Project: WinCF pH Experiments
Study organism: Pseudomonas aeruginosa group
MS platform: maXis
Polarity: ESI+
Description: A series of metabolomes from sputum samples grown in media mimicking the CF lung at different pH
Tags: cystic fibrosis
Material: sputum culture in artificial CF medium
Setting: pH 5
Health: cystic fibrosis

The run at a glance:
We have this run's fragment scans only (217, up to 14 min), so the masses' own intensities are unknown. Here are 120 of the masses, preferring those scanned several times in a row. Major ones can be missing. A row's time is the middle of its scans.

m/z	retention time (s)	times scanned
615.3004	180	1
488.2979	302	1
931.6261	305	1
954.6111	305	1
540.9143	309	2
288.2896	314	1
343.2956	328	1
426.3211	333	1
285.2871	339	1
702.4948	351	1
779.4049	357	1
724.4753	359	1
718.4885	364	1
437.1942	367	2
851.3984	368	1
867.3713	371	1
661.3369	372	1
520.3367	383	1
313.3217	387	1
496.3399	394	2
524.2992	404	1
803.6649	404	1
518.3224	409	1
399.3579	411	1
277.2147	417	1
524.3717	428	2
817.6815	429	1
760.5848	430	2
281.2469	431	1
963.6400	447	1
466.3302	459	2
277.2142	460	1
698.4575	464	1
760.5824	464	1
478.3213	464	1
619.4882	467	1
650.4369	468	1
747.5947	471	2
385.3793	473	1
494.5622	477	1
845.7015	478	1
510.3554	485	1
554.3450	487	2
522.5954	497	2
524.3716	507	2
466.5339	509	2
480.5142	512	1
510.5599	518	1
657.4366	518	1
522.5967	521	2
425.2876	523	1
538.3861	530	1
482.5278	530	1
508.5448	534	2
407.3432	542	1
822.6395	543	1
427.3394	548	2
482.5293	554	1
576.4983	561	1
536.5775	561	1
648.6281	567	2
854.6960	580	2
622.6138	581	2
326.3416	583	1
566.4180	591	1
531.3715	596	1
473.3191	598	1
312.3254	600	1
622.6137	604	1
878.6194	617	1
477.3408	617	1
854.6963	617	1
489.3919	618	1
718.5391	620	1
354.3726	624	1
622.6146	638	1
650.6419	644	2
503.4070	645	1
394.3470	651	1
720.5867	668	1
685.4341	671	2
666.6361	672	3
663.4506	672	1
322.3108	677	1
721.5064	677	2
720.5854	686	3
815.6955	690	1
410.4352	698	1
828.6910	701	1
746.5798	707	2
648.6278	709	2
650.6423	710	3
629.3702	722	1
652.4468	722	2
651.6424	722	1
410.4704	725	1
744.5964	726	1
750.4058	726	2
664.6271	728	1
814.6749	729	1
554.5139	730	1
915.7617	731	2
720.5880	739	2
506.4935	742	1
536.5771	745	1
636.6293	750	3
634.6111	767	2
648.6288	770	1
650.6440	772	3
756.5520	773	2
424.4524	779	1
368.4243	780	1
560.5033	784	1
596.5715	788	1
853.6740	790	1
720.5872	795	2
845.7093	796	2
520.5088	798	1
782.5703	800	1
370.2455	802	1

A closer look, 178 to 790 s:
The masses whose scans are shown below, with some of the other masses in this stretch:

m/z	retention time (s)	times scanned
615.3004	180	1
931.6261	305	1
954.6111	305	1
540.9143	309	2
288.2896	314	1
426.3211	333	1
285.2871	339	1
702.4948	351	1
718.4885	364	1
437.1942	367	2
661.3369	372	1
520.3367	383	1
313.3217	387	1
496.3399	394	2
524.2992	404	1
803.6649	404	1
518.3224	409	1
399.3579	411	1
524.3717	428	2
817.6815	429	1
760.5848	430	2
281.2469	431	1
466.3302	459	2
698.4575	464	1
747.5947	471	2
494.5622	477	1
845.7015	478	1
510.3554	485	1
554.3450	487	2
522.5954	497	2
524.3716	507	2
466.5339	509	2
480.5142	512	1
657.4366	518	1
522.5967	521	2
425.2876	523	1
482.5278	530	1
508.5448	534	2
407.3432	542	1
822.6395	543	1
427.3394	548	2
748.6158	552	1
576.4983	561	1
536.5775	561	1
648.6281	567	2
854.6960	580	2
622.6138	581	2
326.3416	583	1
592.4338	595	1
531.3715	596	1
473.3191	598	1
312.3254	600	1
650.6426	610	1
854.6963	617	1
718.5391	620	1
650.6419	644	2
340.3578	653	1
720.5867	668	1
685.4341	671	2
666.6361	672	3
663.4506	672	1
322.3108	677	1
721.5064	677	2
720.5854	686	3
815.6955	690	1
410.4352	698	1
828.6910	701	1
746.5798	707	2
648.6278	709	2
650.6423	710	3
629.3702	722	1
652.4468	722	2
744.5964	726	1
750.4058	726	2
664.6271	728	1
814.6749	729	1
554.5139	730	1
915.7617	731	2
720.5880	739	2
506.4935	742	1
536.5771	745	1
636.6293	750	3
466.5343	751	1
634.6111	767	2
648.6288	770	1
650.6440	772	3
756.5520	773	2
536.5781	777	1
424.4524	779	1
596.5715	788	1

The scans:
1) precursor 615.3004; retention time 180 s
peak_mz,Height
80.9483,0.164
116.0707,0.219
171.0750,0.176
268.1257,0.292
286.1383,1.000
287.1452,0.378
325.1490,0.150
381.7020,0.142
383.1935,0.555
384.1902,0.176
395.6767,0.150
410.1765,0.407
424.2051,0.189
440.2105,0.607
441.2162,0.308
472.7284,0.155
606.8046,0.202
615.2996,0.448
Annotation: By mass alone: 116.0707 C5H10NO2+.

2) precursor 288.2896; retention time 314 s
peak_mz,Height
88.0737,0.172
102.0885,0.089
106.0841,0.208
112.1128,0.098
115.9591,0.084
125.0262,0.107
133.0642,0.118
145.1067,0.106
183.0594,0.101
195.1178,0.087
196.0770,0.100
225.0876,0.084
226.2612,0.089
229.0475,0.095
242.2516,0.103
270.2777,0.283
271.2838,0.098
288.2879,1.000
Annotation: The ion is C17H38NO2+.

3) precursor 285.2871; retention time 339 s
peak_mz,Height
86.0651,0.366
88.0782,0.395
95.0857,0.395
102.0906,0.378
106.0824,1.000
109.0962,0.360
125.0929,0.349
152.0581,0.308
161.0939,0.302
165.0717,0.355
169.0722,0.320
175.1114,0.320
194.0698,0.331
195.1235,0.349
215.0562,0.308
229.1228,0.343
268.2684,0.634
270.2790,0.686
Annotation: Unknown.

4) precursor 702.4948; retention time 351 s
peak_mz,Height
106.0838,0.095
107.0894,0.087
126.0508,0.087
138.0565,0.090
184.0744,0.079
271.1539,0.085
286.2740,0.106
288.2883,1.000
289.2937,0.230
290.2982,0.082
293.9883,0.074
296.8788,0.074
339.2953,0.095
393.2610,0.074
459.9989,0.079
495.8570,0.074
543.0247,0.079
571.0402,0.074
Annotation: Ion formula probably C41H68NO8+. (p = 0.53).
Fragment ions:
271.1539 C14H23O5+
286.2740 C17H36NO2+
288.2883 C17H38NO2+
393.2610 C23H37O5+

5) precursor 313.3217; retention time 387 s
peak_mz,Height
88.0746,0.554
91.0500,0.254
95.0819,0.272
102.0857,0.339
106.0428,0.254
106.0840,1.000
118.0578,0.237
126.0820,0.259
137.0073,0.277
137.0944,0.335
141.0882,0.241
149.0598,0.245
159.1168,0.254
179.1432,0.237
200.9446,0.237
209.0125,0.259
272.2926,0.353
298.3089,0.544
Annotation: By mass alone: 88.0746 C4H10NO+.

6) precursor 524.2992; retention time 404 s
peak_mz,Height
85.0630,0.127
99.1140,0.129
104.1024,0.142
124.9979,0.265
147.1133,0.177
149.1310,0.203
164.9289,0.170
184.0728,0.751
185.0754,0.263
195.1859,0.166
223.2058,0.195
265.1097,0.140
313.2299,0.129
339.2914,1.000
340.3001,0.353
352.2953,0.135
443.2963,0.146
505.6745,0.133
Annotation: Ion formula probably C24H47NO9P+. A better scan would help confirm this.

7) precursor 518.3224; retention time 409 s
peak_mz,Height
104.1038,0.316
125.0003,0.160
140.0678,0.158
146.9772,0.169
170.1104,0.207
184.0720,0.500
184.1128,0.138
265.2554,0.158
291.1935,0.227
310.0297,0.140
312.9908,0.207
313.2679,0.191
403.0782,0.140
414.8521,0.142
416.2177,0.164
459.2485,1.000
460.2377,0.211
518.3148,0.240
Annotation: Likely the lipid LPC 16:0 (C24H50NO7P, [M+Na]+). A better scan would help confirm this. (p = 0.86).
Fragment ions:
140.0678 C5H11NNaO2+
184.1128 C13H14N+
416.2177 C18H36NNaO6P+
459.2485 C21H41NaO7P+

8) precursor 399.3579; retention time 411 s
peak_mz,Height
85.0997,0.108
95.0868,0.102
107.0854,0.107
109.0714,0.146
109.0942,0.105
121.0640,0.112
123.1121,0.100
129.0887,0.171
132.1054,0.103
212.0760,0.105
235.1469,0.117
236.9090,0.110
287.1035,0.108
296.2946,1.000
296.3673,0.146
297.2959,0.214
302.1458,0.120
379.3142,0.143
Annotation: C23H47N2O3+; most likely C23H46N2O3 as [M+H]+. No structure assigned. Much of the strong signal is not assigned to this ion.

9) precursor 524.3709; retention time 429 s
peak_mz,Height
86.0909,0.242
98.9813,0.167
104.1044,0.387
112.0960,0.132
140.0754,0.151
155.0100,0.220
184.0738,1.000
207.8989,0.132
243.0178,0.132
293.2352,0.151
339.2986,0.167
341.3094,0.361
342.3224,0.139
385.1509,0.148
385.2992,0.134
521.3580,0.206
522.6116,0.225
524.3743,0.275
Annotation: The ion is C26H55NO7P+.

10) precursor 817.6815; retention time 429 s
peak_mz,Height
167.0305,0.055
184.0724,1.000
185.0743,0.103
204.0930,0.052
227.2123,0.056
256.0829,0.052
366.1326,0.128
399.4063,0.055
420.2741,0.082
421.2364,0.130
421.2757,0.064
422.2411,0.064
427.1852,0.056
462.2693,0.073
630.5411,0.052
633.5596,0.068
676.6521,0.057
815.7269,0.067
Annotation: A weak lead: PC O-38:2, C46H90NO7P, [M+NH4]+. (p = 0.57).
Fragment ions:
227.2123 C13H27N2O+
633.5596 C37H78O5P+

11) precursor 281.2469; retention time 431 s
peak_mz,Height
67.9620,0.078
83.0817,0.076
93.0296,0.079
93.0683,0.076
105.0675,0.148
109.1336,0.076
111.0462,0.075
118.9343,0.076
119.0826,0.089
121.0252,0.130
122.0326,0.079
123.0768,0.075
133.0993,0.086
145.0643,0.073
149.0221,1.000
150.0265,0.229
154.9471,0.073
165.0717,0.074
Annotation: Ion formula probably C18H33O2+. Much of the strong signal is not assigned to this ion.

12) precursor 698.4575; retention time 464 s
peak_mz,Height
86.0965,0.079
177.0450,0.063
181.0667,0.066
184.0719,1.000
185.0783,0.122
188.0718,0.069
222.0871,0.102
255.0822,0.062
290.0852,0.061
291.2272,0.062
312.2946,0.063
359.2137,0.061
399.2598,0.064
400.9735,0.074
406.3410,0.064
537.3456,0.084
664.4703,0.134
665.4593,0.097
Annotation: Mass differences fit H2S to 664.4703. By mass alone: 86.0965 C5H12N+.

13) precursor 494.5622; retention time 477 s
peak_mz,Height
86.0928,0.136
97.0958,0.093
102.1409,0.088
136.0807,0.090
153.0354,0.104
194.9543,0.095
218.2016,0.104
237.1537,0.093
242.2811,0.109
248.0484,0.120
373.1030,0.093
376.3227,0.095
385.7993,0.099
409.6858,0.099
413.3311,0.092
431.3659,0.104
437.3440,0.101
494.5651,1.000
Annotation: Ion formula probably C34H72N+. A better scan would help confirm this.

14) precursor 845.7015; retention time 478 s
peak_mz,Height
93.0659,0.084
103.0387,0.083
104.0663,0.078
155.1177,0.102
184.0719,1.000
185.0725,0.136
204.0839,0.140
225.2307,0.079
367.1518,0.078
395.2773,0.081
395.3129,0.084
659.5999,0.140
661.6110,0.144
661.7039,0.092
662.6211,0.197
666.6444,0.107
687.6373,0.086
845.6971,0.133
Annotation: By mass alone: 103.0387 C4H7O3+.

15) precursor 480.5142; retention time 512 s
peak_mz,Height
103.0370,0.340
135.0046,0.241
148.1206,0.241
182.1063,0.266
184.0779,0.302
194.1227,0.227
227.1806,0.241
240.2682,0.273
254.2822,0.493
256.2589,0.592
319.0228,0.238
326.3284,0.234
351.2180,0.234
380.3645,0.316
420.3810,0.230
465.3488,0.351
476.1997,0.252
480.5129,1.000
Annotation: Ion formula probably C32H66NO+. A better scan would help confirm this. Much of the strong signal is not assigned to this ion.

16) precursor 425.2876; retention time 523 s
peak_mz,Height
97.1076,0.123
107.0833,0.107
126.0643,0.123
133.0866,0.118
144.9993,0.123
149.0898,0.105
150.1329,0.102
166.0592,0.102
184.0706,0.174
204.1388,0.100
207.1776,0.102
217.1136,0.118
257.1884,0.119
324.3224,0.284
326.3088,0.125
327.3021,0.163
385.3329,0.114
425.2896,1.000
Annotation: By mass alone: 133.0866 C6H13O3+. Commonly read as 133.0866 (polyethylene glycol unit), though other structures fit.

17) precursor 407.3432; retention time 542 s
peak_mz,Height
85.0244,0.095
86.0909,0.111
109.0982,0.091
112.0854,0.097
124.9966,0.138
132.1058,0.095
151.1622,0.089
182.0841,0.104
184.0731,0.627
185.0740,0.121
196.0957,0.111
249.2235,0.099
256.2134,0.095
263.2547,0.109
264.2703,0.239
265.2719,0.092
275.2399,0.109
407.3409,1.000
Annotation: Not annotated.

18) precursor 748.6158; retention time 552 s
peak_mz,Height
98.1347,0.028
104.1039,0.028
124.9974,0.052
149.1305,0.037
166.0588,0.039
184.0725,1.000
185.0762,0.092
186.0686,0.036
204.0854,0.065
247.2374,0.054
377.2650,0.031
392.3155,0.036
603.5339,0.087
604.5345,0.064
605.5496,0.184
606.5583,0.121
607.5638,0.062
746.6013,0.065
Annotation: C42H87NO7P+; most likely C42H86NO7P as [M+H]+. No structure assigned. (p = 0.88). Likely class: Glycerophospholipids.
Fragment ions:
603.5339 C39H71O4+
605.5496 C39H73O4+
606.5583 C35H77NO4P+
607.5638 C39H75O4+

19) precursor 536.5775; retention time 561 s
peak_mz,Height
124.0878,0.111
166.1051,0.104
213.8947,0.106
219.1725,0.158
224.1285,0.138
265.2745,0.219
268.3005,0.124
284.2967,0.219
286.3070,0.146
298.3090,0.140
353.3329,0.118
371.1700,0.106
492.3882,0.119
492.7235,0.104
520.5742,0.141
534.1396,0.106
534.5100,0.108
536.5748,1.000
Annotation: Ion formula probably C36H74NO+. A better scan would help confirm this.

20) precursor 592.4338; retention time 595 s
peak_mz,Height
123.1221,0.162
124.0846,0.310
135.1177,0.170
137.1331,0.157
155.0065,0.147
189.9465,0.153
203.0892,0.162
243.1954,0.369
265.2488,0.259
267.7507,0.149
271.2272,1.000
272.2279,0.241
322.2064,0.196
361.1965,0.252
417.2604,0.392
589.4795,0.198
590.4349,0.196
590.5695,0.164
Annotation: Ion formula probably C31H63NO7P+.

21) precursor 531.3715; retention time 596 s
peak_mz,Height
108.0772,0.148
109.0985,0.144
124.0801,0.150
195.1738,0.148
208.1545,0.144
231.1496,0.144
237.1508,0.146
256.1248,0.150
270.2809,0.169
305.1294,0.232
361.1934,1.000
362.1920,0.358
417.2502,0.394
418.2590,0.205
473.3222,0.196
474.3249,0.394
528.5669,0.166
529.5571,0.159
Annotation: Not annotated.

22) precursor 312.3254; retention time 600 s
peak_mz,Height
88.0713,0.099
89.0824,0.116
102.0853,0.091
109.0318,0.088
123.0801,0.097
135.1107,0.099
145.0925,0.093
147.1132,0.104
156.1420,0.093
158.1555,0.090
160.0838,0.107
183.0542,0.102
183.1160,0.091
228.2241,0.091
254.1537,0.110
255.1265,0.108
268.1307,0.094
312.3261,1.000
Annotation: Ion formula probably C20H42NO+.

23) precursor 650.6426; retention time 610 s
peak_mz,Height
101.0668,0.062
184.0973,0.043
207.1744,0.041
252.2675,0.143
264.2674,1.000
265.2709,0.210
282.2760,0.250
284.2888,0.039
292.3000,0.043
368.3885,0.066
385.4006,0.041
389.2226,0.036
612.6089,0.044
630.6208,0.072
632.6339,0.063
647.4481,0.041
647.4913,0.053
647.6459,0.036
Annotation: C42H84NO3+; most likely C42H83NO3 as [M+H]+. No structure assigned. (p = 0.95). Likely class: Sphingolipids.
Fragment ions:
207.1744 C14H23O+
252.2675 C17H34N+
264.2674 C18H34N+
292.3000 C20H38N+
368.3885 C24H50NO+
632.6339 C42H82NO2+

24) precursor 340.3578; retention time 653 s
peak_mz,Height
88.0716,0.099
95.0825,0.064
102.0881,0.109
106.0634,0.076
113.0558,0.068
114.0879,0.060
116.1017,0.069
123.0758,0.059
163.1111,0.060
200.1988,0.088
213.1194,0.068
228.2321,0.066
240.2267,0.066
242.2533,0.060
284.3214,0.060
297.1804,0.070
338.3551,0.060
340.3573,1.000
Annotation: Ion formula probably C22H46NO+. A better scan would help confirm this.

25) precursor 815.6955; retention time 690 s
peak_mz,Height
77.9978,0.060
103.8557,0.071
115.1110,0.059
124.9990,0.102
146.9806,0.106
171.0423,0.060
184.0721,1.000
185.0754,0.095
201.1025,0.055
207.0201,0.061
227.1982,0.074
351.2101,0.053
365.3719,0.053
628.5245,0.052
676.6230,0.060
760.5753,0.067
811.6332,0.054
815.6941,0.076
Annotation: C47H96N2O6P+; most likely C47H95N2O6P as [M+H]+. No structure assigned. (p = 0.76). Likely class: Sphingolipids.
Fragment ions:
77.9978 C4NO+
115.1110 C7H15O+
171.0423 C4H12O5P+
207.0201 C10H8O3P+
815.6941 precursor

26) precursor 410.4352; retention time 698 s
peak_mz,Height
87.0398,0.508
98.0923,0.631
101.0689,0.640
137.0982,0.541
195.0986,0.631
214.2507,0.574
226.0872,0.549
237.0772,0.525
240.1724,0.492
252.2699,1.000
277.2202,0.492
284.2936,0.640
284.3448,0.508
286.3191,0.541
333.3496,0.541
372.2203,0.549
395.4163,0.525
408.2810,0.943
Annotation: Ion formula probably C27H56NO+.

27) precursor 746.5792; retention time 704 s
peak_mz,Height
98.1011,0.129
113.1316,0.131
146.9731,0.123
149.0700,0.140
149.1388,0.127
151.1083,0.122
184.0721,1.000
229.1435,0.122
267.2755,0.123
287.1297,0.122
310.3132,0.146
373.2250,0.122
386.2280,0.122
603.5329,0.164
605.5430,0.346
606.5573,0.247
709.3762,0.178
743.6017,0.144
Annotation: By mass alone: 149.1388 C5H17N4O+, 113.1316 C8H17+.

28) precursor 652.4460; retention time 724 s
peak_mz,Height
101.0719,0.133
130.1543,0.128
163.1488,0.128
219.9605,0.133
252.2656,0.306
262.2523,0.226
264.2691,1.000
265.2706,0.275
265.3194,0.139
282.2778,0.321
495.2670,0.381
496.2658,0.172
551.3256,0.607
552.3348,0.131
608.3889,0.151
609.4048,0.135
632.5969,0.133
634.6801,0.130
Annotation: By mass alone: 163.1488 C12H19+, 101.0719 C4H9N2O+.

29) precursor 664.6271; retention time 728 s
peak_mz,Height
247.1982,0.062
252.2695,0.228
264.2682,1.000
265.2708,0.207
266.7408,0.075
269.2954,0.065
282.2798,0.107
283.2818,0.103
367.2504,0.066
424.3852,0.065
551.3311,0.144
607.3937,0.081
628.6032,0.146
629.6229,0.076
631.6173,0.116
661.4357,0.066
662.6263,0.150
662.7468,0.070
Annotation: A weak lead: Cer 42:2;O3, C42H81NO4, [M+H]+. (p = 0.57).
Fragment ions:
252.2695 C17H34N+
264.2682 C18H34N+
282.2798 C18H36NO+
628.6032 C42H78NO2+

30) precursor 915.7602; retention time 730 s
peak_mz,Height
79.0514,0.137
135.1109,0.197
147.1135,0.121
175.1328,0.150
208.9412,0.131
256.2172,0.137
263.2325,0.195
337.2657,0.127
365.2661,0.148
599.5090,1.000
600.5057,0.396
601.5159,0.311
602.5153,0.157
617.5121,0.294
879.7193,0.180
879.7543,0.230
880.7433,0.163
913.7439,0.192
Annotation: Ion formula probably C57H103O8+. This ion alone may not settle the call.

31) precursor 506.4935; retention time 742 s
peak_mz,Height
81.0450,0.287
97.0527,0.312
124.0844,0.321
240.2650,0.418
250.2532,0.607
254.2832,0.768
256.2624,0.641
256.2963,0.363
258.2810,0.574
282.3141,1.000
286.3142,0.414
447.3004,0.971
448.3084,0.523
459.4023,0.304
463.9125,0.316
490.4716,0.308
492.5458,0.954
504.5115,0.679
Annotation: A weak lead: Cer 33:1;O2, C33H65NO3, [M+H-H2O]+. Much of the strong signal is not assigned to this ion.

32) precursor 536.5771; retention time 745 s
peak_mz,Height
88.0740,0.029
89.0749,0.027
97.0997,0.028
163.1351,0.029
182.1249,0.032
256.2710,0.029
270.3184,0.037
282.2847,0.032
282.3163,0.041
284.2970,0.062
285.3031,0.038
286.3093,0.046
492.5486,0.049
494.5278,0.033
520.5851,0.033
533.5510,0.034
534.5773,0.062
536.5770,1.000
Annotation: Ion formula probably C36H74NO+. A better scan would help confirm this.

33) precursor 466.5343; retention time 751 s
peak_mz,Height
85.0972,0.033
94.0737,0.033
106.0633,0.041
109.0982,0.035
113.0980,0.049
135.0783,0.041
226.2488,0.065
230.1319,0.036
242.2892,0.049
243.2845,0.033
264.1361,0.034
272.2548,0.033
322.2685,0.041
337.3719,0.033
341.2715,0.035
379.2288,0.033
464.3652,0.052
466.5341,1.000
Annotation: Ion formula probably C32H68N+.

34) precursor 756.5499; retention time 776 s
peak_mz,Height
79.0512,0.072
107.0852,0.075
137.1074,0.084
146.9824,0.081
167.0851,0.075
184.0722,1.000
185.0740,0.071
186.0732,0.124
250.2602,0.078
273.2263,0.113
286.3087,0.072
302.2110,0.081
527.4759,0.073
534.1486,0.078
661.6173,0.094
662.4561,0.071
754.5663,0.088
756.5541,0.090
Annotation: A weak lead: PC 34:3, C42H78NO8P, [M+H]+. (p = 0.57).
Fragment ions:
107.0852 C8H11+
167.0851 C13H11+
286.3087 C18H40NO+
302.2110 C19H28NO2+
756.5541 precursor

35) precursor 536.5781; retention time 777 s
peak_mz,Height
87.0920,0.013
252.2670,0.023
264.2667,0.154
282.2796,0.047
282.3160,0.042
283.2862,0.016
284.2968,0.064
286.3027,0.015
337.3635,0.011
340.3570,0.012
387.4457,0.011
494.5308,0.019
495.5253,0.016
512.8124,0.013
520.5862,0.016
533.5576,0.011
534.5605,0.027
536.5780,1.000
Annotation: Ion formula probably C36H74NO+. (p = 0.54).
Ranked candidates for C36H73NO [M+H]+:
10% N-octadecyloctadecanamide, CCCCCCCCCCCCCCCCCCNC(=O)CCCCCCCCCCCCCCCCC
90% something else
Fragment ions:
252.2670 C17H34N+
264.2667 C18H34N+
282.2796 C18H36NO+
282.3160 C19H40N+
340.3570 C22H46NO+
494.5308 C33H68NO+
536.5780 precursor

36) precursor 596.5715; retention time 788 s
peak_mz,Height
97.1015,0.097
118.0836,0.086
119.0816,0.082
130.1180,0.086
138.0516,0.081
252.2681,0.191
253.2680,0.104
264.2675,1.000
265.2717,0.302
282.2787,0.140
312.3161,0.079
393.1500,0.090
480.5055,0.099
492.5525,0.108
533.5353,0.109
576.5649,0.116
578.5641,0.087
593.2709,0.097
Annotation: Mass differences fit HF to 576.5649. By mass alone: 97.1015 C7H13+.

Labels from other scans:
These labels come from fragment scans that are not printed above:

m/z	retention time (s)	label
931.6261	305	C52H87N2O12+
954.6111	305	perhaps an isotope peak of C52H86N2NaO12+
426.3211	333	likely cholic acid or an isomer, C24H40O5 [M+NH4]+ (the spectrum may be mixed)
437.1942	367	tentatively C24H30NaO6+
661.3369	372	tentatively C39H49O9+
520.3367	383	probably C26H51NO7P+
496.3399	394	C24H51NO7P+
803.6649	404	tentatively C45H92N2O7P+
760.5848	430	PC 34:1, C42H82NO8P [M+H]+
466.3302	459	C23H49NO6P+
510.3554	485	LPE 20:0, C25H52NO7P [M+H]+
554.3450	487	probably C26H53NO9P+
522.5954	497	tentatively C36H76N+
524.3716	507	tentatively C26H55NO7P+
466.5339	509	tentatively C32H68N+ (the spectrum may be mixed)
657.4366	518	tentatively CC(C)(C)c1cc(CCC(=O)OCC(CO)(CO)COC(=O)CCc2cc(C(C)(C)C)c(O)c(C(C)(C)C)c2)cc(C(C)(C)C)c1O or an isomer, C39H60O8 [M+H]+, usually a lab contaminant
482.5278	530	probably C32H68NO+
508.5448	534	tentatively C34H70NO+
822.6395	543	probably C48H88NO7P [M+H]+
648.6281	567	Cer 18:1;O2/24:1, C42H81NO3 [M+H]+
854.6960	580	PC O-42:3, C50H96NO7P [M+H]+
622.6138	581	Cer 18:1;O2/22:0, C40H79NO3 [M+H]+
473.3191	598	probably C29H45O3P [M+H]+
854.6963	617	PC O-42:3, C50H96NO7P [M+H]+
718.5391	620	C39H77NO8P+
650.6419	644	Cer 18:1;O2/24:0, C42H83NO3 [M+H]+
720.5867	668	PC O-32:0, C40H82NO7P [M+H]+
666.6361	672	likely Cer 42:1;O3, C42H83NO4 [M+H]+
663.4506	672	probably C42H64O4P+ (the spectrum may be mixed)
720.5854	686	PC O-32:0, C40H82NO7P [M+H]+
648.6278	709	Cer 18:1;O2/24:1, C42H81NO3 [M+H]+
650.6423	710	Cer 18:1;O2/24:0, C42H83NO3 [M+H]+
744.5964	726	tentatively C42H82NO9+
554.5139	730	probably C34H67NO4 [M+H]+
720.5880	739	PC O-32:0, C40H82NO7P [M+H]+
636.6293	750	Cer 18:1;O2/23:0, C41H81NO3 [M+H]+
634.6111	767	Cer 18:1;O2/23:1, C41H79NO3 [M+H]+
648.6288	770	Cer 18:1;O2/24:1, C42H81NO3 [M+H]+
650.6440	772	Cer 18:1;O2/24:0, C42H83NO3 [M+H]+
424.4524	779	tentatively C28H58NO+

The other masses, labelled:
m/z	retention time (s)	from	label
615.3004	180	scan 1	unknown
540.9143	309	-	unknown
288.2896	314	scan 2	probably C17H38NO2+
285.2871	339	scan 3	unknown
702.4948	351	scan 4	tentatively C41H68NO8+
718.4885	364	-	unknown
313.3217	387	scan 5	unknown
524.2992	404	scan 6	tentatively C24H47NO9P+
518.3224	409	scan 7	likely LPC 16:0, C24H50NO7P [M+Na]+
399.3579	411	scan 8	probably C23H46N2O3 [M+H]+ (the spectrum may be mixed)
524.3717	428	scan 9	probably C26H55NO7P+
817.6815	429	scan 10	tentatively PC O-38:2, C46H90NO7P [M+NH4]+
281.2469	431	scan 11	tentatively C18H33O2+ (the spectrum may be mixed)
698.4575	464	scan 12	unknown
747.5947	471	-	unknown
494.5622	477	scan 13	tentatively C34H72N+
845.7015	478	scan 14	unknown
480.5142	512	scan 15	tentatively C32H66NO+ (the spectrum may be mixed)
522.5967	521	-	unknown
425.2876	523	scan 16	unknown
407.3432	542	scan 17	unknown
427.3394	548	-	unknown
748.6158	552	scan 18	probably C42H86NO7P [M+H]+
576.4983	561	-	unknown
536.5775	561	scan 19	tentatively C36H74NO+
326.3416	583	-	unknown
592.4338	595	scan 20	tentatively C31H63NO7P+
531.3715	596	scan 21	unknown
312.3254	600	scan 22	tentatively C20H42NO+
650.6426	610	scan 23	probably C42H83NO3 [M+H]+
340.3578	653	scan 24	tentatively C22H46NO+
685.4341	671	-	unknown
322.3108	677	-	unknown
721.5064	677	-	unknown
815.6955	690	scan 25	probably C47H95N2O6P [M+H]+
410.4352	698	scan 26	tentatively C27H56NO+
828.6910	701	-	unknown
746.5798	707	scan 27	unknown
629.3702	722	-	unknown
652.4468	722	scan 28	unknown
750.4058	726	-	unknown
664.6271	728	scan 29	tentatively Cer 42:2;O3, C42H81NO4 [M+H]+
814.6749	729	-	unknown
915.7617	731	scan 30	tentatively C57H103O8+
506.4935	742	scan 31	tentatively Cer 33:1;O2, C33H65NO3 [M+H-H2O]+ (the spectrum may be mixed)
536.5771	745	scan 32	tentatively C36H74NO+
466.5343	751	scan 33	tentatively C32H68N+
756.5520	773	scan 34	tentatively PC 34:3, C42H78NO8P [M+H]+
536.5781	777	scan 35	tentatively C36H74NO+
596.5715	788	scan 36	unknown